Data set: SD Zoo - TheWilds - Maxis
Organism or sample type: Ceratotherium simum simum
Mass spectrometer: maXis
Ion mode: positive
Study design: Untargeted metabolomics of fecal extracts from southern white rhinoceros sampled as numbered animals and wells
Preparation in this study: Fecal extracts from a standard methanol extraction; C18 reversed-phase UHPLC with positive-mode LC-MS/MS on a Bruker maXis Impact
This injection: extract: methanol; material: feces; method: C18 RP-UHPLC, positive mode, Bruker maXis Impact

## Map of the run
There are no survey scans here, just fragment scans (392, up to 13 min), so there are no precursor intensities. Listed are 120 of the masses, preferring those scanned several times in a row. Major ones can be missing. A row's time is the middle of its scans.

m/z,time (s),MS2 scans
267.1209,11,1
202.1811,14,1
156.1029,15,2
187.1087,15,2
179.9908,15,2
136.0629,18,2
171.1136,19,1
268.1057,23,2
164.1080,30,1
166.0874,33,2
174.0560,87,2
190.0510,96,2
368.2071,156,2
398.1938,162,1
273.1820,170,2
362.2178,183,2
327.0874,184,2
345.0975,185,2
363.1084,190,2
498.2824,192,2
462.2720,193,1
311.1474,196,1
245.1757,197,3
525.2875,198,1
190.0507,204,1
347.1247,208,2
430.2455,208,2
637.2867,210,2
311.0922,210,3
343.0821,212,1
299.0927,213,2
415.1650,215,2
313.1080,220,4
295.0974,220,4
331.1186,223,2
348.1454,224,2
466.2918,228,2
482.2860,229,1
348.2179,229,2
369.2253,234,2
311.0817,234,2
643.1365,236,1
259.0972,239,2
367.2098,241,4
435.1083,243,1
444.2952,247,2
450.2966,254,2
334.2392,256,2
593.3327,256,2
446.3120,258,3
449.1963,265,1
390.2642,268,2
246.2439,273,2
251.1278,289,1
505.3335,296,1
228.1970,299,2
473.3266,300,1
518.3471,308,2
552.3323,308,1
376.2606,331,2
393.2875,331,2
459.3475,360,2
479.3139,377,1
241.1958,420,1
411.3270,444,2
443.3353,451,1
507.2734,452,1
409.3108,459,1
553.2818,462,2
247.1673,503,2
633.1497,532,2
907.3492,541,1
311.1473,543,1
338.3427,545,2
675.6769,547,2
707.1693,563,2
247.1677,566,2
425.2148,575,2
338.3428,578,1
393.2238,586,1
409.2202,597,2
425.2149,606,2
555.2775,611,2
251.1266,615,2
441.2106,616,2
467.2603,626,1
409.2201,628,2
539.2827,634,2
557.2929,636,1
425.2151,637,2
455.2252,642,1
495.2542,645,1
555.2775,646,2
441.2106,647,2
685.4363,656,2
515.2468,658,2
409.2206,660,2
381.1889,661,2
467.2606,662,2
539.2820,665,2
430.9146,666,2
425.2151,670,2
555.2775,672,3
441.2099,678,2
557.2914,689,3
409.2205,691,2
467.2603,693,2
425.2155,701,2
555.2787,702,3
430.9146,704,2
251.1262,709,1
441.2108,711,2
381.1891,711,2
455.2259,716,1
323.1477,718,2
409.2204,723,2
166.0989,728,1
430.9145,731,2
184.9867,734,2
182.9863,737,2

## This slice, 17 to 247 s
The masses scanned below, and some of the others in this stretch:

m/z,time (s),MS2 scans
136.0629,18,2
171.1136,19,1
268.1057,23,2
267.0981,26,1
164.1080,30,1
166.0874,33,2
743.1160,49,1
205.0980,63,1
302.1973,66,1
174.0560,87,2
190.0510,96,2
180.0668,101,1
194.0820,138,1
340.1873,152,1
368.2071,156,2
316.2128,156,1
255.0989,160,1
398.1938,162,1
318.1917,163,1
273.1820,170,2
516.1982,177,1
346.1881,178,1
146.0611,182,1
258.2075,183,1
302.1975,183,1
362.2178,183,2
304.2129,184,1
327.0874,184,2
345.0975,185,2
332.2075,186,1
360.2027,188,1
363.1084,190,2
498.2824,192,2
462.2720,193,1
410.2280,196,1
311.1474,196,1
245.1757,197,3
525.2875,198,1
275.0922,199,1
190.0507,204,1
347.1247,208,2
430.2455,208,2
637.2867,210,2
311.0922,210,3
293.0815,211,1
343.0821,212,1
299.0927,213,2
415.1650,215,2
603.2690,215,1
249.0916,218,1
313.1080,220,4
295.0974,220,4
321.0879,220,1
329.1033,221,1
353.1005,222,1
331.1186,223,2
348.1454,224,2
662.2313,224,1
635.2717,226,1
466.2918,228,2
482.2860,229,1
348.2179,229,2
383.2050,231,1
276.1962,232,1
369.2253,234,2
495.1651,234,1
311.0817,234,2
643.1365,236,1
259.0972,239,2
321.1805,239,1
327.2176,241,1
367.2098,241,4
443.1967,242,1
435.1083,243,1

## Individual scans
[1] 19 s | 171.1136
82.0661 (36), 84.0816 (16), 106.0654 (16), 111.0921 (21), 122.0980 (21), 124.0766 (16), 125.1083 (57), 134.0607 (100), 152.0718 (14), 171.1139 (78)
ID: C8H15N2O2+; most likely C8H14N2O2 as [M+H]+. No structure assigned.

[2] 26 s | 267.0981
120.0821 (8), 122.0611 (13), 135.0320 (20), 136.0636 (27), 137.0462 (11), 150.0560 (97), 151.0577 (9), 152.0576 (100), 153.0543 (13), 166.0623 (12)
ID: Tentative composition C12H15N2O5+. This scan alone may not settle the call.
Peaks: 153.0543 C8H9O3+ | 152.0576 C4H10NO5+ | 150.0560 C8H8NO2+ | 137.0462 C4H9O5+ | 122.0611 C7H8NO+ | 120.0821 C8H10N+

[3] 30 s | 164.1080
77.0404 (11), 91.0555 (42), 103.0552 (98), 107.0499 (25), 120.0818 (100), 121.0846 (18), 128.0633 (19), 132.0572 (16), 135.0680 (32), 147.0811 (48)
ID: C10H14NO+; most likely C10H13NO as [M+H]+. No structure assigned.
Peaks: 147.0811 C10H11O+ | 120.0818 C8H10N+ | 107.0499 C7H7O+ | 103.0552 C8H7+ | 91.0555 C7H7+ | 77.0404 C6H5+

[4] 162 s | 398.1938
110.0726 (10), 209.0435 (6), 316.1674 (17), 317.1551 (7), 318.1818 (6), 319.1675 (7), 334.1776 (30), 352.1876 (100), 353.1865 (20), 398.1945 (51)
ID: Tentative composition C18H28N3O7+.
Peaks: 398.1945 C18H28N3O7+ (precursor) | 352.1876 C17H26N3O5+ | 334.1776 C17H24N3O4+ | 319.1675 C17H23N2O4+ | 318.1818 C17H24N3O3+ | 317.1551 C17H21N2O4+ | 316.1674 C17H22N3O3+ | 209.0435 C5H9N2O7+ | 110.0726 C5H8N3+

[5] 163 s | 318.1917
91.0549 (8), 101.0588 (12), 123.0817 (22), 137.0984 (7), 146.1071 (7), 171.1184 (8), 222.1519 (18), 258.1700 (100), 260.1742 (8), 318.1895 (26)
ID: Tentative composition C15H28NO6+. This scan alone may not settle the call.
Peaks: 258.1700 C13H24NO4+ | 222.1519 C13H20NO2+ | 171.1184 C13H15+ | 137.0984 C9H13O+ | 123.0817 C8H11O+ | 101.0588 C5H9O2+ | 91.0549 C7H7+

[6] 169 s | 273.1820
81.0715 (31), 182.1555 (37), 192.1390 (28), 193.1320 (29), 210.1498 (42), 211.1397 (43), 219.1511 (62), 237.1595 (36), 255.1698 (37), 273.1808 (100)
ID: Tentative composition C13H25N2O4+. This scan alone may not settle the call.
Peaks: 273.1808 C13H25N2O4+ (precursor) | 255.1698 C13H23N2O3+ | 237.1595 C13H21N2O2+ | 219.1511 C13H19N2O+ | 210.1498 C12H20NO2+ | 192.1390 C12H18NO+ | 182.1555 C11H20NO+ | 81.0715 C6H9+

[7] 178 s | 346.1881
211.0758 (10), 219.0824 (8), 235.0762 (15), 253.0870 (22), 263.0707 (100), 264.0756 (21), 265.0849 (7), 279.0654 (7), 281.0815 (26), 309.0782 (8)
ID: Likely metal adduct ion.

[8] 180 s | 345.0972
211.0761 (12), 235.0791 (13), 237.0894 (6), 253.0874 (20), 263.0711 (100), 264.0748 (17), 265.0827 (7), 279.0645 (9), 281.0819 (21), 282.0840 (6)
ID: C18H17O7+; most likely C18H16O7 as [M+H]+. No structure assigned.
Peaks: 281.0819 C17H13O4+ | 279.0645 C17H11O4+ | 263.0711 C17H11O3+ | 253.0874 C16H13O3+ | 235.0791 C16H11O2+ | 211.0761 C14H11O2+

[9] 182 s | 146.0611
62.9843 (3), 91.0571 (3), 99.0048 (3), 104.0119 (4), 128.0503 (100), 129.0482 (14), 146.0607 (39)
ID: Ion formula C9H8NO+; adduct and structure open. This scan alone may not settle the call.
Peaks: 146.0607 C9H8NO+ (precursor) | 128.0503 C9H6N+

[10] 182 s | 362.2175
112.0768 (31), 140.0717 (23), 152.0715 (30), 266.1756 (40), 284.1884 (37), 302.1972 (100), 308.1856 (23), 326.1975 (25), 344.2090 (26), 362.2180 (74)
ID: C17H32NO7+; most likely C17H31NO7 as [M+H]+. No structure assigned.
Peaks: 362.2180 C17H32NO7+ (precursor) | 344.2090 C17H30NO6+ | 326.1975 C17H28NO5+ | 302.1972 C15H28NO5+ | 284.1884 C15H26NO4+ | 266.1756 C15H24NO3+ | 152.0715 C8H10NO2+ | 140.0717 C7H10NO2+ | 112.0768 C6H10NO+

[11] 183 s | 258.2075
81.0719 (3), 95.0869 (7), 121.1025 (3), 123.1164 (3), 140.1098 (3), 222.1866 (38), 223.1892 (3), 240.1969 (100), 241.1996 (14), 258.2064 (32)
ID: C14H28NO3+; most likely C14H27NO3 as [M+H]+. No structure assigned.
Structure candidates for C14H27NO3 [M+H]+, most likely first: 0.12 CC1NC(CCCCCCCC(=O)O)CCC1O | 0.88 none of these
Peaks: 258.2064 C14H28NO3+ (precursor) | 240.1969 C14H26NO2+ | 222.1866 C14H24NO+ | 95.0869 C7H11+

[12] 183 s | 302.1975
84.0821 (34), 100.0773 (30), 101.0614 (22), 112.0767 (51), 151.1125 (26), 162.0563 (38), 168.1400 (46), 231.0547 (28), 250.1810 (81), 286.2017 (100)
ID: Tentative composition C15H28NO5+.
Peaks: 168.1400 C10H18NO+ | 162.0563 C9H8NO2+ | 151.1125 C10H15O+ | 112.0767 C6H10NO+ | 101.0614 C5H9O2+ | 100.0773 C5H10NO+ | 84.0821 C5H10N+

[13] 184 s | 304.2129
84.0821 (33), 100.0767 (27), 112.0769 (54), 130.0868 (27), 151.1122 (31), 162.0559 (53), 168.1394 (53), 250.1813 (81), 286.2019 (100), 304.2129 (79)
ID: C15H30NO5+; most likely C15H29NO5 as [M+H]+. No structure assigned. Likely class: Fatty Acyls.
Structure candidates for C15H29NO5 [M+H]+, most likely first: 0.11 O=C(O)CCCCCCCC(O)CNCCCCC(=O)O (in silico) | 0.89 none of these
Peaks: 304.2129 C15H30NO5+ (precursor) | 286.2019 C15H28NO4+ | 250.1813 C15H24NO2+ | 168.1394 C10H18NO+ | 151.1122 C10H15O+ | 130.0868 C6H12NO2+ | 112.0769 C6H10NO+ | 100.0767 C5H10NO+ | 84.0821 C5H10N+

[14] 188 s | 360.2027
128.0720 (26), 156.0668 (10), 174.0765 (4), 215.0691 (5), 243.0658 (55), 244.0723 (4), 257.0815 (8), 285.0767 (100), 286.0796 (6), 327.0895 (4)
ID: Ion formula C17H30NO7+; adduct and structure open. This scan alone may not settle the call. Much of the strong signal is not assigned to this ion.

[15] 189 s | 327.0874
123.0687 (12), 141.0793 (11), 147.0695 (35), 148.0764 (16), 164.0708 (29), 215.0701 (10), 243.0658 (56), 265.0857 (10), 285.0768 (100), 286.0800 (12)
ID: C18H15O6+; most likely C18H14O6 as [M+H]+. No structure assigned.
Structure candidates for C18H14O6 [M+H]+, most likely first: 0.16 Huanglongmycin B, CC(=O)Cc1cc(=O)c2c(Cc3cc(O)cc(=O)o3)cccc2o1 | 0.84 none of these
Peaks: 285.0768 C16H13O5+ | 265.0857 C17H13O3+ | 243.0658 C14H11O4+ | 215.0701 C13H11O3+

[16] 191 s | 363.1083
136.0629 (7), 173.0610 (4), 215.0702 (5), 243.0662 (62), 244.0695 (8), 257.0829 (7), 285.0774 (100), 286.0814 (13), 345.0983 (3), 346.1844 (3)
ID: C18H19O8+; most likely C18H18O8 as [M+H]+. No structure assigned.
Peaks: 285.0774 C16H13O5+ | 257.0829 C15H13O4+ | 243.0662 C14H11O4+ | 215.0702 C13H11O3+

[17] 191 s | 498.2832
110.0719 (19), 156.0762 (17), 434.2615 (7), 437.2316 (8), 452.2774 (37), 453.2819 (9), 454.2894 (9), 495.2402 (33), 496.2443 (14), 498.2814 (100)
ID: Mass differences fit CH2O2 to 452.2774.

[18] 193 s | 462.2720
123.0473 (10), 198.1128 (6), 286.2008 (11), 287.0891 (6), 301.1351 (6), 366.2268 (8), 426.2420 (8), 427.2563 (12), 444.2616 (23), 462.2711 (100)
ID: Mass differences fit H2O to 444.2616.

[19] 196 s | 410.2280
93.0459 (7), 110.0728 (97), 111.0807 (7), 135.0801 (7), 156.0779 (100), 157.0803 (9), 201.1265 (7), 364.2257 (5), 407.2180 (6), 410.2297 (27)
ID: Tentative composition C20H32N3O6+.
Peaks: 410.2297 C20H32N3O6+ (precursor) | 364.2257 C19H30N3O4+ | 156.0779 C6H10N3O2+ | 111.0807 C7H11O+ | 110.0728 C5H8N3+ | 93.0459 C5H5N2+

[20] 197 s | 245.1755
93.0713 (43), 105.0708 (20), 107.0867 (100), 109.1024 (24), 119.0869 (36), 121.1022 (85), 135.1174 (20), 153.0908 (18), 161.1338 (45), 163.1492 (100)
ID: C13H25O4+; most likely C13H24O4 as [M+H]+. No structure assigned. Likely class: Prenol lipids.
Peaks: 163.1492 C12H19+ | 161.1338 C12H17+ | 135.1174 C10H15+ | 121.1022 C9H13+ | 119.0869 C9H11+ | 109.1024 C8H13+ | 107.0867 C8H11+ | 105.0708 C8H9+ | 93.0713 C7H9+

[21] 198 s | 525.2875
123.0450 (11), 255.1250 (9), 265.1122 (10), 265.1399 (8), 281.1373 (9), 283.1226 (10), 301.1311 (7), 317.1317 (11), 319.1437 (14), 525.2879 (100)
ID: Tentative composition C22H46NaO12+. This ion alone may not settle the call.

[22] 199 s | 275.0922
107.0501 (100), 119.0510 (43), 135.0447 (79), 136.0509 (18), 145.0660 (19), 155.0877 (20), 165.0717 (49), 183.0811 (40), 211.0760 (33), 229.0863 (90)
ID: C15H15O5+; most likely C15H14O5 as [M+H]+. No structure assigned. Likely class: Stilbenes.
Structure candidates for C15H14O5 [M+H]+, most likely first: 0.06 O=C(O)C(Cc1ccc(O)cc1)c1cc(O)cc(O)c1 (in silico) | 0.03 3-(2,4-dihydroxyphenyl)-2-(4-hydroxyphenyl)propanoic acid, O=C(O)C(Cc1ccc(O)cc1O)c1ccc(O)cc1 | 0.03 O=C(O)C(Cc1cccc(O)c1)c1cc(O)cc(O)c1 (in silico) | 0.88 none of these
Peaks: 229.0863 C14H13O3+ | 211.0760 C14H11O2+ | 183.0811 C13H11O+ | 165.0717 C13H9+ | 155.0877 C12H11+ | 145.0660 C10H9O+ | 135.0447 C8H7O2+ | 119.0510 C8H7O+ | 107.0501 C7H7O+

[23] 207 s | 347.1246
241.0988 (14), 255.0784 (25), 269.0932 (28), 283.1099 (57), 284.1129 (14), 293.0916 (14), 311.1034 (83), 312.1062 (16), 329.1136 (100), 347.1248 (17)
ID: C17H19N2O6+; most likely C17H18N2O6 as [M+H]+. No structure assigned.
Peaks: 347.1248 C17H19N2O6+ (precursor) | 329.1136 C17H17N2O5+ | 311.1034 C17H15N2O4+ | 283.1099 C16H15N2O3+ | 269.0932 C15H13N2O3+ | 255.0784 C14H11N2O3+ | 241.0988 C14H13N2O2+

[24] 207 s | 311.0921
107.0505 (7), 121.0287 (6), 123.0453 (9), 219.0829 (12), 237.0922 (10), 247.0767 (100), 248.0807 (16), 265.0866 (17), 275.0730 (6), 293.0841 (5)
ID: C18H15O5+; most likely C18H14O5 as [M+H]+. No structure assigned.
Peaks: 293.0841 C18H13O4+ | 275.0730 C18H11O3+ | 265.0866 C17H13O3+ | 247.0767 C17H11O2+ | 237.0922 C16H13O2+ | 219.0829 C16H11O+ | 121.0287 C7H5O2+ | 107.0505 C7H7O+

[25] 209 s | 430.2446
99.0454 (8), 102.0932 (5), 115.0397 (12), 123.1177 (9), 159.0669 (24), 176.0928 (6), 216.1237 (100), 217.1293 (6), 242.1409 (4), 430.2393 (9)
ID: [M+H]+ of C21H35NO8, probably COC(=O)CCC(=O)OCCN1C(C)(C)CC(OC(=O)CCC(=O)OC)CC1(C)C. Likely class: Carboxylic acids and derivatives.
Structure candidates for C21H35NO8 [M+H]+, most likely first: 0.77 COC(=O)CCC(=O)OCCN1C(C)(C)CC(OC(=O)CCC(=O)OC)CC1(C)C | 0.23 none of these
Peaks: 216.1237 C10H18NO4+ | 176.0928 C7H14NO4+ | 159.0669 C7H11O4+ (piece *CCOC(=O)CCC(=O)OC) | 123.1177 C9H15+ | 115.0397 C5H7O3+ (piece *C(=O)CCC(=O)OC) | 102.0932 C5H12NO+ | 99.0454 C5H7O2+

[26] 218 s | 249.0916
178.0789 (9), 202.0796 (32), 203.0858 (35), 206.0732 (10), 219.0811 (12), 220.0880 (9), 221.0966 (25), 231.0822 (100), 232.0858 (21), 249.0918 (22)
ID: C17H13O2+; most likely C17H12O2 as [M+H]+. No structure assigned.
Structure candidates for C17H12O2 [M+H]+, most likely first: 0.08 3,3'-spirobi[indene]-4,4'-diol, Oc1cccc2c1C1(C=C2)C=Cc2cccc(O)c21 | 0.06 10,12-dihydrobenzo[b]xanthen-9-one, O=C1C=Cc2cc3c(cc2C1)Cc1ccccc1O3 | 0.86 none of these
Peaks: 249.0918 C17H13O2+ (precursor) | 231.0822 C17H11O+ | 221.0966 C16H13O+ | 219.0811 C16H11O+ | 203.0858 C16H11+

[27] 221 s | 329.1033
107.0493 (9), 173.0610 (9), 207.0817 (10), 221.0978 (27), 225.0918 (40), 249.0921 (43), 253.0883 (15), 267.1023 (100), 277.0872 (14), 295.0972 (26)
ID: C18H17O6+; most likely C18H16O6 as [M+H]+. No structure assigned.
Peaks: 267.1023 C17H15O3+ | 253.0883 C16H13O3+ | 249.0921 C17H13O2+ | 225.0918 C15H13O2+ | 221.0978 C16H13O+ | 207.0817 C15H11O+ | 173.0610 C11H9O2+ | 107.0493 C7H7O+

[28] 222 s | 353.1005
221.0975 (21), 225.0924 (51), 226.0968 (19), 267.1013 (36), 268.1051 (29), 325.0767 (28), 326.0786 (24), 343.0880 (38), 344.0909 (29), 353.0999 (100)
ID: Tentative composition C18H18NaO6+. This scan alone may not settle the call.
Peaks: 353.0999 C18H18NaO6+ (precursor) | 267.1013 C15H16NaO3+

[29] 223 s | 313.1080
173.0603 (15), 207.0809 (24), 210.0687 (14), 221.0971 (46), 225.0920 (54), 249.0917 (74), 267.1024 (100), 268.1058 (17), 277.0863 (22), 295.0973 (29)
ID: C18H17O5+; most likely C18H16O5 as [M+H]+. No structure assigned.
Peaks: 295.0973 C18H15O4+ | 277.0863 C18H13O3+ | 267.1024 C17H15O3+ | 249.0917 C17H13O2+ | 225.0920 C15H13O2+ | 221.0971 C16H13O+ | 207.0809 C15H11O+ | 173.0603 C11H9O2+

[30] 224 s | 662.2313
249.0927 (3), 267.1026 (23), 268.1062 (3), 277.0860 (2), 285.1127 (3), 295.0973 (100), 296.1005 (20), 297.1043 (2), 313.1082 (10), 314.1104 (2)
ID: Candidate ion formulas, none certain: C28H40NO17+, score 0.48.

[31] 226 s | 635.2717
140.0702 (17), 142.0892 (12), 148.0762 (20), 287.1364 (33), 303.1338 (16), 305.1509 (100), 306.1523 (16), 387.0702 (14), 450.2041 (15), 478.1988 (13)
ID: C33H39N4O9+; most likely C33H38N4O9 as [M+H]+. No structure assigned. Likely class: Tetrapyrroles and derivatives.
Peaks: 478.1988 C26H28N3O6+ | 450.2041 C25H28N3O5+ | 387.0702 C19H15O9+ | 148.0762 C9H10NO+ | 142.0892 C7H12NO2+

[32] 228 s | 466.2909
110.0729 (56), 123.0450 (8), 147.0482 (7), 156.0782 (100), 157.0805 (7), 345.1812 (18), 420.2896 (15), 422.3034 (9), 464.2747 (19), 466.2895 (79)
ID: Tentative composition C24H40N3O6+. This scan alone may not settle the call.
Peaks: 466.2895 C24H40N3O6+ (precursor) | 422.3034 C23H40N3O4+ | 420.2896 C23H38N3O4+ | 156.0782 C6H10N3O2+ | 110.0729 C5H8N3+

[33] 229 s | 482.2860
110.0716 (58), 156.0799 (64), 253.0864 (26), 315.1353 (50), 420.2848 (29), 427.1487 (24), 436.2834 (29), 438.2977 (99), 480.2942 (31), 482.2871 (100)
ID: Mass differences fit CO2 to 438.2977, CH2O2 to 436.2834. Candidate ion formulas, none certain: C24H40N3O7+, score 0.10.

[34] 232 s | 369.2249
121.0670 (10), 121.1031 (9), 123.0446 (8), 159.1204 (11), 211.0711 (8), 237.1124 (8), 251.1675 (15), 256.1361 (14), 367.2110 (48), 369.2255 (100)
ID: Tentative composition C18H34NaO6+. This scan alone may not settle the call.

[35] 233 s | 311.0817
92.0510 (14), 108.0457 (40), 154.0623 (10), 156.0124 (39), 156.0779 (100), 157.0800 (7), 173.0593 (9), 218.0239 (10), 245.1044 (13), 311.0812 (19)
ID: [M+H]+ of C12H14N4O4S, probably Sulfadimethoxine, COc1cc(NS(=O)(=O)c2ccc(N)cc2)nc(OC)n1. Likely class: Benzene and substituted derivatives.
Structure candidates for C12H14N4O4S [M+H]+, most likely first: 0.79 Sulfadimethoxine, COc1cc(NS(=O)(=O)c2ccc(N)cc2)nc(OC)n1 | 0.09 sulphamoprine, COc1cc(OC)nc(NS(=O)(=O)c2ccc(N)cc2)n1 | 0.05 Sulfadoxine, COc1ncnc(NS(=O)(=O)c2ccc(N)cc2)c1OC | 0.07 none of these
Peaks: 311.0812 C12H15N4O4S+ (precursor) | 245.1044 C12H13N4O2+ | 218.0239 C6H8N3O4S+ (piece *S(=O)(=O)Nc1cc(OC)nc(OC)n1) | 156.0779 C6H10N3O2+ (piece *Nc1cc(OC)nc(OC)n1) | 156.0124 C6H6NO2S+ (piece *S(=O)(=O)c1ccc(N)cc1) | 154.0623 C6H8N3O2+ (piece *Nc1cc(OC)nc(OC)n1) | 108.0457 C6H6NO+ | 92.0510 C6H6N+ (piece *c1ccc(N)cc1)

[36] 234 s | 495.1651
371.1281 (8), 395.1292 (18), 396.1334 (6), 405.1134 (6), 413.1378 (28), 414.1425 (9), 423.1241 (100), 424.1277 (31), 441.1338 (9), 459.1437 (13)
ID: Tentative composition C27H27O9+.
Peaks: 459.1437 C27H23O7+ | 441.1338 C27H21O6+ | 423.1241 C27H19O5+ | 413.1378 C26H21O5+ | 405.1134 C27H17O4+ | 395.1292 C26H19O4+ | 371.1281 C24H19O4+

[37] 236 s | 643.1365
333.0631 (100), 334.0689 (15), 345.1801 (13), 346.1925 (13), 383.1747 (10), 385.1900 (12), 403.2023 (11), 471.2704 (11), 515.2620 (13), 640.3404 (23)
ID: Appears at about the same time as scan 35, and together they fit one molecule, C12H14N4O4S, as [M+H]+ there and [2M+Na]+ here. [2M+Na]+ of C12H14N4O4S, probably Sulfadimethoxine, COc1cc(NS(=O)(=O)c2ccc(N)cc2)nc(OC)n1. This ion alone may not settle the call.

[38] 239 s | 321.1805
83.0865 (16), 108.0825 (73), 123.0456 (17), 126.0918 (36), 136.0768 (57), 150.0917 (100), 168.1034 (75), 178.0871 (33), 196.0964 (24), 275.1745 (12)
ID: C17H25N2O4+; most likely C17H24N2O4 as [M+H]+. No structure assigned.
Peaks: 275.1745 C16H23N2O2+ | 196.0964 C10H14NO3+ | 178.0871 C10H12NO2+ | 168.1034 C9H14NO2+ | 150.0917 C9H12NO+ | 136.0768 C8H10NO+ | 126.0918 C7H12NO+ | 108.0825 C7H10N+ | 83.0865 C6H11+

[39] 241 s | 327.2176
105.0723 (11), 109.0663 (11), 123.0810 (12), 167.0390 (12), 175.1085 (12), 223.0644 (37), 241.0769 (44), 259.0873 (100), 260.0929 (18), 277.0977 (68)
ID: Tentative composition C18H31O5+. This scan alone may not settle the call. Much of the strong signal is not assigned to this ion.

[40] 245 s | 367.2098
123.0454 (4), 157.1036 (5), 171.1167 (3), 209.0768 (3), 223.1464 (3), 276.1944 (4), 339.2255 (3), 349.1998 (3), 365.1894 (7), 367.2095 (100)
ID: Tentative composition C18H32NaO6+. This scan alone may not settle the call.
Peaks: 367.2095 C18H32NaO6+ (precursor) | 349.1998 C18H30NaO5+ | 157.1036 C12H13+

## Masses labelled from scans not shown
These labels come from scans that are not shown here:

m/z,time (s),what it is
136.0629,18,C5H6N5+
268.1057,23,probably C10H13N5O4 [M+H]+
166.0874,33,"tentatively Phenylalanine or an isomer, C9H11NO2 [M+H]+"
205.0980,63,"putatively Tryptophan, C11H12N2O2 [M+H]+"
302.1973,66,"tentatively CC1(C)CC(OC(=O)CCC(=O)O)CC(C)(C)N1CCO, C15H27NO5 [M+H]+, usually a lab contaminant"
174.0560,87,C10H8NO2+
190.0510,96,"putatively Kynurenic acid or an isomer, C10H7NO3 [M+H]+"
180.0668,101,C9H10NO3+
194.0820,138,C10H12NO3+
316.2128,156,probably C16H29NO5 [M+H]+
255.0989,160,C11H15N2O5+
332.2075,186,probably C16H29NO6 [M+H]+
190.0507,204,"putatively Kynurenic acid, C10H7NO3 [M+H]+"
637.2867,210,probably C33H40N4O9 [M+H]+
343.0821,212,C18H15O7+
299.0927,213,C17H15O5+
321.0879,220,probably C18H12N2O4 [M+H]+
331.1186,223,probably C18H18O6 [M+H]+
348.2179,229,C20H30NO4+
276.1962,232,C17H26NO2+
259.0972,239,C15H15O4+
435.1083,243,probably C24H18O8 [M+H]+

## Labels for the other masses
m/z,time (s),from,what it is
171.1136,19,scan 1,probably C8H14N2O2 [M+H]+
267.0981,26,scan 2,tentatively C12H15N2O5+
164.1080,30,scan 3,probably C10H13NO [M+H]+
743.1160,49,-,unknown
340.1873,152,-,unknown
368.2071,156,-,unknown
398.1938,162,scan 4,tentatively C18H28N3O7+
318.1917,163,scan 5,tentatively C15H28NO6+
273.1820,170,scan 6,tentatively C13H25N2O4+
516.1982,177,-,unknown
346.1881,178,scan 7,probably a metal adduct ion
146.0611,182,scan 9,probably C9H8NO+
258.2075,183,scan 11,probably C14H27NO3 [M+H]+
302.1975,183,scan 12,tentatively C15H28NO5+
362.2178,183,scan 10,probably C17H31NO7 [M+H]+
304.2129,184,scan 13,probably C15H29NO5 [M+H]+
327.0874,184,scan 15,probably C18H14O6 [M+H]+
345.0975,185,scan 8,probably C18H16O7 [M+H]+
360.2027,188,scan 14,probably C17H30NO7+ (the spectrum may be mixed)
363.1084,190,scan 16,probably C18H18O8 [M+H]+
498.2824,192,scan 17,unknown
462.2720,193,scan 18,unknown
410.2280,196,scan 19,tentatively C20H32N3O6+
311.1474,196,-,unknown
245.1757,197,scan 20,probably C13H24O4 [M+H]+
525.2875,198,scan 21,tentatively C22H46NaO12+
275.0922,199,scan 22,probably C15H14O5 [M+H]+
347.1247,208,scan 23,probably C17H18N2O6 [M+H]+
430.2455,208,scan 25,"likely COC(=O)CCC(=O)OCCN1C(C)(C)CC(OC(=O)CCC(=O)OC)CC1(C)C, C21H35NO8 [M+H]+, usually a lab contaminant"
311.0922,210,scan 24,probably C18H14O5 [M+H]+
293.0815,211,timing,probably [M+H-H2O]+ of the molecule that gives 311.0922 (C18H14O5)
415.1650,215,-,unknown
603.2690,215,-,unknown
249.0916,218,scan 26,probably C17H12O2 [M+H]+
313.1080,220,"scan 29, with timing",probably [M+H-H2O]+ of the molecule that gives 331.1186 (C18H18O6)
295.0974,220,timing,probably [M+H-2H2O]+ of the molecule that gives 331.1186 (C18H18O6)
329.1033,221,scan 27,probably C18H16O6 [M+H]+
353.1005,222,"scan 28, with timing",probably [M+Na]+ of the molecule that gives 331.1186 (C18H18O6)
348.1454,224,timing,probably [M+NH4]+ of the molecule that gives 331.1186 (C18H18O6)
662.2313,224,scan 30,unknown
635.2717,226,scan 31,probably C33H38N4O9 [M+H]+
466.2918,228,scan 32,tentatively C24H40N3O6+
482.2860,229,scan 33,unknown
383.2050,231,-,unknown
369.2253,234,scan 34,tentatively C18H34NaO6+
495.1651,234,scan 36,tentatively C27H27O9+
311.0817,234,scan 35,"likely Sulfadimethoxine, C12H14N4O4S [M+H]+, often an added standard"
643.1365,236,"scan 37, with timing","probably [2M+Na]+ of the molecule that gives 311.0817 (likely Sulfadimethoxine), often an added standard"
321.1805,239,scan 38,probably C17H24N2O4 [M+H]+
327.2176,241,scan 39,tentatively C18H31O5+ (the spectrum may be mixed)
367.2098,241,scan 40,tentatively C18H32NaO6+
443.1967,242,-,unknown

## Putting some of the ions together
- At 210 s, 2 masses probably come from one molecule, C18H14O5: 311.0922 [M+H]+ and 293.0815 [M+H-H2O]+.
- At 223 s, 5 masses probably come from one molecule, C18H18O6: 331.1186 [M+H]+, 353.1005 [M+Na]+, 348.1454 [M+NH4]+, 313.1080 [M+H-H2O]+ and 295.0974 [M+H-2H2O]+.
- At 234 s, 2 masses probably come from one molecule, likely Sulfadimethoxine (C12H14N4O4S), often an added standard: 311.0817 [M+H]+ and 643.1365 [2M+Na]+.